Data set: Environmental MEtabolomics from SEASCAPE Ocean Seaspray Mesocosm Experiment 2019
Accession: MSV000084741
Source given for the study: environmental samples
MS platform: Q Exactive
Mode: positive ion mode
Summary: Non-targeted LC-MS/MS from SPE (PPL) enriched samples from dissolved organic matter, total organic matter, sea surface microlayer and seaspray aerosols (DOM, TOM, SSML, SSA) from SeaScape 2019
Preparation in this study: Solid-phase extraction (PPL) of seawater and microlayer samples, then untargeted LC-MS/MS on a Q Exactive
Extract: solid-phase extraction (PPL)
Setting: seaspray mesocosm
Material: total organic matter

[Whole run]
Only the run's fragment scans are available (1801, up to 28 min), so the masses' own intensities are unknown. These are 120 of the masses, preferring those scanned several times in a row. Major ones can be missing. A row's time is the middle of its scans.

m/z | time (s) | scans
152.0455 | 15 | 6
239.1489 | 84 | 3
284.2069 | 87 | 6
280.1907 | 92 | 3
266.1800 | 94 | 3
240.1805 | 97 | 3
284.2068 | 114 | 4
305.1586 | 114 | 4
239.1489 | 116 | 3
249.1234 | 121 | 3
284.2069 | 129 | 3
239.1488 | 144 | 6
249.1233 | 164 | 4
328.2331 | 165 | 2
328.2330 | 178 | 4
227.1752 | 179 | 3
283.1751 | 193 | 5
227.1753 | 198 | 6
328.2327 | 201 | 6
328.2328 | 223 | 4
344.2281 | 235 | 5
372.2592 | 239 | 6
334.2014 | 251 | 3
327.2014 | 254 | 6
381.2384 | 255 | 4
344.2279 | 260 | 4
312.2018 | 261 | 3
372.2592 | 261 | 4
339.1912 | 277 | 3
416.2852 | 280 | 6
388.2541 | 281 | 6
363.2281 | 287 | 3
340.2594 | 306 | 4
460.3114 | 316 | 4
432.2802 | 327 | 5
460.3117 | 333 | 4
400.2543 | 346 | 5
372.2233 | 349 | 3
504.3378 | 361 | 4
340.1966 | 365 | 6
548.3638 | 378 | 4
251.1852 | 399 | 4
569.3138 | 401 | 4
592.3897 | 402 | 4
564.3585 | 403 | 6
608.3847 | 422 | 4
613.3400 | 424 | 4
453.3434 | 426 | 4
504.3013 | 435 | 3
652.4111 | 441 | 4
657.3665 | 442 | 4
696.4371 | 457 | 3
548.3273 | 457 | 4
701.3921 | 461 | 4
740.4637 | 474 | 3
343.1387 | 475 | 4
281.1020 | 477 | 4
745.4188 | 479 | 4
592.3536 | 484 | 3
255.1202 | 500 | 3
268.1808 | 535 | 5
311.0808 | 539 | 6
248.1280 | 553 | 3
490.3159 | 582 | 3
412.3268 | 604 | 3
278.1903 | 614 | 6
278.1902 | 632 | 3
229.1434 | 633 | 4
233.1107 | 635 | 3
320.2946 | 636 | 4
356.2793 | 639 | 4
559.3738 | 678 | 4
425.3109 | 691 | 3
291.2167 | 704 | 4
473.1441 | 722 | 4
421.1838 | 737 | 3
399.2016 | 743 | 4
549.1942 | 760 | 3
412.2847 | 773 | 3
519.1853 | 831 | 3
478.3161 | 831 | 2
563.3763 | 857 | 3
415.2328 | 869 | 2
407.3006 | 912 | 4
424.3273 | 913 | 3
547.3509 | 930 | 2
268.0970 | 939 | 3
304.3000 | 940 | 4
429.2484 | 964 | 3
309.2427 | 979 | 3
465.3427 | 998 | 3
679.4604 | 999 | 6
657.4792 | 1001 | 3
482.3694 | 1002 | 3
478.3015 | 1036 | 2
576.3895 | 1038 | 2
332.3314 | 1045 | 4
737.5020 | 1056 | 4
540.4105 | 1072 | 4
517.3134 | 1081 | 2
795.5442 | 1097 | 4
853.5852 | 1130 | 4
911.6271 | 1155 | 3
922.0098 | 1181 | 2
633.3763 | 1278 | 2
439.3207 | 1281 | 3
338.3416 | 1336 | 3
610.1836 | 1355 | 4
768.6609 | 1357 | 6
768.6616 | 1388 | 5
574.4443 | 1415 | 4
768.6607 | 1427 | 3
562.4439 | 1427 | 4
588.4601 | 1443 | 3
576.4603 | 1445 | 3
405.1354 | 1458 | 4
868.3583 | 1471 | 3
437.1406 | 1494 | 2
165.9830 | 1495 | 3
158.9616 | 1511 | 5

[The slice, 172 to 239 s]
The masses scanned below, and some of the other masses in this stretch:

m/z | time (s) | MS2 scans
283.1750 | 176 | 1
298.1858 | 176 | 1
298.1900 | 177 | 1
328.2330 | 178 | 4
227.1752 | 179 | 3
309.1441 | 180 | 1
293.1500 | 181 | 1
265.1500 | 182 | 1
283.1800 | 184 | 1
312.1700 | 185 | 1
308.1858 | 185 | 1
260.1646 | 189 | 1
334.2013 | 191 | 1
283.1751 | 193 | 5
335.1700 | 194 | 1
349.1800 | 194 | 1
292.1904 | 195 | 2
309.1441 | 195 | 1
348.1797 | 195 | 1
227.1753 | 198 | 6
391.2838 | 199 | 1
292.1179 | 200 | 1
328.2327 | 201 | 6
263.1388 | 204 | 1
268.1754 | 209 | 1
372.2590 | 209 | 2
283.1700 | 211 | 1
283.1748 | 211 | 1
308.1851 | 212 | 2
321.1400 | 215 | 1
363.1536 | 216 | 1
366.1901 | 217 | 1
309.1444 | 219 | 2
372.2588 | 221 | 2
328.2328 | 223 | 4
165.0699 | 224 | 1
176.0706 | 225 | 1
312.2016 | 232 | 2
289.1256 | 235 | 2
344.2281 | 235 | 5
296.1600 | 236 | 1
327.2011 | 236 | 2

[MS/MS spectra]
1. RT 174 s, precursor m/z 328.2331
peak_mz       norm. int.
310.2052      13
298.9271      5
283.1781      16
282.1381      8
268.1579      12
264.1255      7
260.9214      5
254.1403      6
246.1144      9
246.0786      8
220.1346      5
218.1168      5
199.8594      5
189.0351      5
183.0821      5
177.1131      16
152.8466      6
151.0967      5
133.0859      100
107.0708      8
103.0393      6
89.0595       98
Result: Tentatively CCOCCOCCOCCOCCOCCOCCO (C14H30O7, [M+NH4]+). A better scan would help confirm this.
Annotated peaks:
- 89.0595 = C4H9O2+
- 103.0393 = C4H7O3+
- 107.0708 = C4H11O3+
- 133.0859 = C6H13O3+
- 151.0967 = C6H15O4+
Possible structures for C14H30O7 [M+NH4]+ (probability):
- CCOCCOCCOCCOCCOCCOCCO: 53%
- something else: 47%

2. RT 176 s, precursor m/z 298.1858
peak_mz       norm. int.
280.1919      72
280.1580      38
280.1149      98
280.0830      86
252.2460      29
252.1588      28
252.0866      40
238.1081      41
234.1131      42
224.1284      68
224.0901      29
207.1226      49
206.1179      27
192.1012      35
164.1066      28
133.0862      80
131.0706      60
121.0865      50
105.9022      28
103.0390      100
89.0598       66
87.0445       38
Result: The ion is C12H28NO7+. A better scan would help confirm this.

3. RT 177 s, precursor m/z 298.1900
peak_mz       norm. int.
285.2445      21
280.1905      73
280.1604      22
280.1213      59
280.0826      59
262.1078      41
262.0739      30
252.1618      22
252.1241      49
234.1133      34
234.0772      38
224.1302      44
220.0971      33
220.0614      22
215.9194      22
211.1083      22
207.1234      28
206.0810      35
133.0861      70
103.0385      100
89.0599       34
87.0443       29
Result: By mass alone: 133.0861 C6H13O3+, 89.0599 C4H9O2+, 87.0443 C4H7O2+. Commonly read as 133.0861 (polyethylene glycol unit), 89.0599 (polyethylene glycol unit), though other structures fit.

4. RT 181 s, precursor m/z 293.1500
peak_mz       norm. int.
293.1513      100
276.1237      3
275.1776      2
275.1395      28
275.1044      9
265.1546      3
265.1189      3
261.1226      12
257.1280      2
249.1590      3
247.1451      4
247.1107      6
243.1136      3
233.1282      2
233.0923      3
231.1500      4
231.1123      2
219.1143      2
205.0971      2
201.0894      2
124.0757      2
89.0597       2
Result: Mass differences fit H2O to 275.1395, CH4O to 261.1226, CO2 to 249.1590, CH2O2 to 247.1451. By mass alone: 124.0757 C7H10NO+, 89.0597 C4H9O2+.

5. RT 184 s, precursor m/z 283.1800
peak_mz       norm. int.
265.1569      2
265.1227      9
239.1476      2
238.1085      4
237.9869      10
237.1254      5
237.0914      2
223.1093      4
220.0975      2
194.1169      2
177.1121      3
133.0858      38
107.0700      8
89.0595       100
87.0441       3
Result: By mass alone: 133.0858 C6H13O3+, 107.0700 C4H11O3+, 89.0595 C4H9O2+. Commonly read as 133.0858 (polyethylene glycol unit), 89.0595 (polyethylene glycol unit), though other structures fit.

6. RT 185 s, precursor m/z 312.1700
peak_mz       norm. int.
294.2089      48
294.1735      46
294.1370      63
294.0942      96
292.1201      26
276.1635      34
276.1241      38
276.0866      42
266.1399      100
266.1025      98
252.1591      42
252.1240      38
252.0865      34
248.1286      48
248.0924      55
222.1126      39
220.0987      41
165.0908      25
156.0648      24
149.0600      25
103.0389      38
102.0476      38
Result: By mass alone: 103.0389 C4H7O3+.

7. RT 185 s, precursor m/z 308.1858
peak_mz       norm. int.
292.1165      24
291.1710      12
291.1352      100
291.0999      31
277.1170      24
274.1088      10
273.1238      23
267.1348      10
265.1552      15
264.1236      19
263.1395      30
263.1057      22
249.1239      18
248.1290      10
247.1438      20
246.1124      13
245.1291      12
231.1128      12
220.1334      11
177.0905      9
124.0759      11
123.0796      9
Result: Reads as metal adduct ion.

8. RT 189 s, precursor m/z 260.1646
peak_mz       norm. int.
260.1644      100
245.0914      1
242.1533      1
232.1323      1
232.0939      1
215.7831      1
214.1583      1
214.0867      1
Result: The ion is C16H22NO2+.

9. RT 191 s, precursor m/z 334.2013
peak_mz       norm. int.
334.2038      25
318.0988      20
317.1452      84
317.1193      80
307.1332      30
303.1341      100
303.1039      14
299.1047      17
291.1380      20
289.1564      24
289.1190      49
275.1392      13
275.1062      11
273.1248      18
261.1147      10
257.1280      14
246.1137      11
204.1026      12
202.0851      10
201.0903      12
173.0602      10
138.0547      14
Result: Reads as metal adduct ion.

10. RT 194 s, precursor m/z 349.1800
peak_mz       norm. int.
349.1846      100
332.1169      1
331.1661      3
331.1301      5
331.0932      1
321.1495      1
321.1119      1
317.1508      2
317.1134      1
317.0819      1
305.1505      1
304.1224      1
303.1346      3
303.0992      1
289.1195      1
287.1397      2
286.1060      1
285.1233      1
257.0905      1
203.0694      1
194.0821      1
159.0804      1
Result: Mass differences fit C2H4 to 321.1495, C2H7N to 304.1224.

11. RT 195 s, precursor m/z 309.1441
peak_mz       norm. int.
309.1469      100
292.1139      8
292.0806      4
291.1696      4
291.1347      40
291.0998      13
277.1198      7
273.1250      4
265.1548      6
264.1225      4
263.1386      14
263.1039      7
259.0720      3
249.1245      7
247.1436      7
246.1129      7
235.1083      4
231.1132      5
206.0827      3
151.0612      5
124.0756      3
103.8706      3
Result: Mass differences fit CO2 to 265.1548, CH3NO to 264.1225, CH2O2 to 263.1386. By mass alone: 151.0612 C6H7N4O+, 124.0756 C7H10NO+.

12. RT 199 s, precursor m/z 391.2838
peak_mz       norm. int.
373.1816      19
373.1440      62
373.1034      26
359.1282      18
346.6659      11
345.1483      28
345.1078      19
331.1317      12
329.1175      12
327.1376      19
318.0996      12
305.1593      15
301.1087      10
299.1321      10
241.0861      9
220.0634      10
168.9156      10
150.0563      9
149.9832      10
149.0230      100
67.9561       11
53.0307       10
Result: C24H39O4+; most likely C24H38O4 as [M+H]+. No structure assigned.

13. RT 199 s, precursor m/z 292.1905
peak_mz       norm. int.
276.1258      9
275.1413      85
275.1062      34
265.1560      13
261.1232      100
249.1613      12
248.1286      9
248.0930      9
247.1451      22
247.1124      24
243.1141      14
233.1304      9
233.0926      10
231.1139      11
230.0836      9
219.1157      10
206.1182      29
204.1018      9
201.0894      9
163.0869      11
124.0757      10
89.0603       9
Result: Probably not a sample metabolite as such: calcium adduct ion, CaC11H30N3O3+.

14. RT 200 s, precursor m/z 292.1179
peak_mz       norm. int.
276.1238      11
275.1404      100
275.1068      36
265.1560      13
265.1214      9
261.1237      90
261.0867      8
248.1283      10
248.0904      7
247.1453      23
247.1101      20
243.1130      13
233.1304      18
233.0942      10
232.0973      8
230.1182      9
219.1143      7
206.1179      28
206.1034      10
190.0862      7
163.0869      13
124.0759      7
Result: Tentative composition C15H18NO5+. This ion alone may not settle the call. Some main peaks are unassigned, so the spectrum may be mixed.

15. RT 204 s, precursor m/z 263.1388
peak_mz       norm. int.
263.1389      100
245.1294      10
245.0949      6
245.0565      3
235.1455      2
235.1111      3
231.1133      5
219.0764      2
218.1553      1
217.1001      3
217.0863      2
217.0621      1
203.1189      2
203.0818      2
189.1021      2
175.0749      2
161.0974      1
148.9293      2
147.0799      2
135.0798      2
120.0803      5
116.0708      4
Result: The ion is C14H19N2O3+.

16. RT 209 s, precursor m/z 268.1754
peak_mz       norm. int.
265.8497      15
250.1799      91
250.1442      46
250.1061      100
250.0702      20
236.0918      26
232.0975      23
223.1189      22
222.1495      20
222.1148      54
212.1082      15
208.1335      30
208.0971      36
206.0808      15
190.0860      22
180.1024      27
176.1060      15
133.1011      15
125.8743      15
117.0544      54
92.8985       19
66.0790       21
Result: Tentative composition C11H26NO6+. The call may need more than this one scan.

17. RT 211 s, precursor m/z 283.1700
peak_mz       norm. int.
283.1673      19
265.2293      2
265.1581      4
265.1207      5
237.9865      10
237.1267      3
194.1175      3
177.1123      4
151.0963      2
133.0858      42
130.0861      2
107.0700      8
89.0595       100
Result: By mass alone: 133.0858 C6H13O3+, 107.0700 C4H11O3+, 89.0595 C4H9O2+. Commonly read as 133.0858 (polyethylene glycol unit), 89.0595 (polyethylene glycol unit), though other structures fit.

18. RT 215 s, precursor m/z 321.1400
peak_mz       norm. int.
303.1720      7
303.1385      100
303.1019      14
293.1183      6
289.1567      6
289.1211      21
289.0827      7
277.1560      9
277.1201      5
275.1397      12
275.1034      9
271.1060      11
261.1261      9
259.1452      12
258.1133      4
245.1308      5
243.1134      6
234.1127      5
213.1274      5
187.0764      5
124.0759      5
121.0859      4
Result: Probably not a sample metabolite as such: calcium adduct ion, CaC11H27N3O3S+.

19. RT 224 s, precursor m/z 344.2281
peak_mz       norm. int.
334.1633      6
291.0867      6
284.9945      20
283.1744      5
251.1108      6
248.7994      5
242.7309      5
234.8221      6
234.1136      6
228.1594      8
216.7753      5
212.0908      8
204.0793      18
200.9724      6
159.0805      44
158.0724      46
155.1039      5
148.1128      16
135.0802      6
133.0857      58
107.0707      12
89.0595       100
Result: By mass alone: 135.0802 C9H11O+, 133.0857 C6H13O3+, 107.0707 C4H11O3+, 89.0595 C4H9O2+. Commonly read as 133.0857 (polyethylene glycol unit), 89.0595 (polyethylene glycol unit), though other structures fit.

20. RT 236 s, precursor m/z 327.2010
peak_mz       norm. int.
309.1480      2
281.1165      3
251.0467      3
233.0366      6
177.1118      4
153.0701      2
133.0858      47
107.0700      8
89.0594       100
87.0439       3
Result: Best structure, with high confidence: heptaethylene glycol, OCCOCCOCCOCCOCCOCCOCCO (C14H30O8, [M+H]+).
Annotated peaks:
- 89.0594 = C4H9O2+ (piece *CCOCCO)
- 107.0700 = C4H11O3+ (piece *OCCOCCO)
- 133.0858 = C6H13O3+ (piece *CCOCCOCCO)
- 177.1118 = C8H17O4+ (piece *CCOCCOCCOCCO)
Possible structures for C14H30O8 [M+H]+ (probability):
- heptaethylene glycol, OCCOCCOCCOCCOCCOCCOCCO: 92%
- something else: 8%

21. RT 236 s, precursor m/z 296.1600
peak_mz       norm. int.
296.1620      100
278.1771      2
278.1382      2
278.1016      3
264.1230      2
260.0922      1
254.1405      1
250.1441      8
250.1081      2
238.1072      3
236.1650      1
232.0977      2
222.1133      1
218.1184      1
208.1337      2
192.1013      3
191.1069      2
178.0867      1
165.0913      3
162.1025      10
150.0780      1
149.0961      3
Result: Formula candidates: C14H22N3O4+, score 0.26. By mass alone: 165.0913 C10H13O2+, 162.1025 C9H12N3+, 149.0961 C10H13O+.

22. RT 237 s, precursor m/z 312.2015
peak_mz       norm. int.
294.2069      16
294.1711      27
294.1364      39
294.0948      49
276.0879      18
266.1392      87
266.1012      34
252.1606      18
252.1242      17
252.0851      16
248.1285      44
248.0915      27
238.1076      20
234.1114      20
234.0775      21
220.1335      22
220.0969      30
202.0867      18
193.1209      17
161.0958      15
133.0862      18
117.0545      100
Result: Tentative composition C13H30NO7+. A better scan would help confirm this.

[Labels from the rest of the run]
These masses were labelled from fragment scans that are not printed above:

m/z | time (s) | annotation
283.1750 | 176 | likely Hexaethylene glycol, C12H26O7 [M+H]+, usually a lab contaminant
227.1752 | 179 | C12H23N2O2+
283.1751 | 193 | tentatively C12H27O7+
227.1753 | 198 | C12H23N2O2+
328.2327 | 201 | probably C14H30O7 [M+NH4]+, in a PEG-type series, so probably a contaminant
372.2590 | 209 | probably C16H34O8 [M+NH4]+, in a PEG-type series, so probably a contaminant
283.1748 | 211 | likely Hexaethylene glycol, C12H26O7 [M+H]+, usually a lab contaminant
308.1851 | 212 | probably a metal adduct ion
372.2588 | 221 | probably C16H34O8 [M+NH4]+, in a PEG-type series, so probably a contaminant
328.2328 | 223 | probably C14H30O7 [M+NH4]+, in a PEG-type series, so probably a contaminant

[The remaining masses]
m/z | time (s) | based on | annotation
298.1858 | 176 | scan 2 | probably C12H28NO7+
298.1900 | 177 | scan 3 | unassigned
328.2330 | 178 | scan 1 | tentatively CCOCCOCCOCCOCCOCCOCCO, C14H30O7 [M+NH4]+, usually a lab contaminant
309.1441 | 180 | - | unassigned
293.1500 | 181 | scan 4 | unassigned
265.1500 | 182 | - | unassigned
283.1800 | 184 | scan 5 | unassigned
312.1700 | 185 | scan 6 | unassigned
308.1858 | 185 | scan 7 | probably a metal adduct ion
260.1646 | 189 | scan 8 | probably C16H22NO2+
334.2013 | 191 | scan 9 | probably a metal adduct ion
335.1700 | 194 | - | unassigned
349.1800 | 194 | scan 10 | unassigned
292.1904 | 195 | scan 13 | probably a calcium adduct ion
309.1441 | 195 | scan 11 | unassigned
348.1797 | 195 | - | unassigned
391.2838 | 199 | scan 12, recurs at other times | probably C24H38O4 [M+H]+ (perhaps background, or a peak's tail)
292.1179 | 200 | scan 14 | tentatively C15H18NO5+ (the spectrum may be mixed)
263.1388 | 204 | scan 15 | probably C14H19N2O3+
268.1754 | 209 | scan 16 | tentatively C11H26NO6+, in a PEG-type series, so probably a contaminant
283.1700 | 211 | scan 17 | unassigned
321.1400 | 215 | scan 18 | probably a calcium adduct ion
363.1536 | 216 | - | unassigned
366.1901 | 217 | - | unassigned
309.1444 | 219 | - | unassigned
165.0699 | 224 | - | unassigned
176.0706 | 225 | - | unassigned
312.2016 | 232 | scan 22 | tentatively C13H30NO7+, in a PEG-type series, so probably a contaminant
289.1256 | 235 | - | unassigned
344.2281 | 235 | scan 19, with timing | probably [M+NH4]+ of the molecule that gives 327.2011 (heptaethylene glycol), usually a lab contaminant
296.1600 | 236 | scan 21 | unassigned
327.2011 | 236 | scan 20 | heptaethylene glycol, C14H30O8 [M+H]+, usually a lab contaminant

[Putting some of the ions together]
- At 236 s, 2 masses probably come from one molecule, heptaethylene glycol (C14H30O8), usually a lab contaminant: 327.2011 [M+H]+ and 344.2281 [M+NH4]+.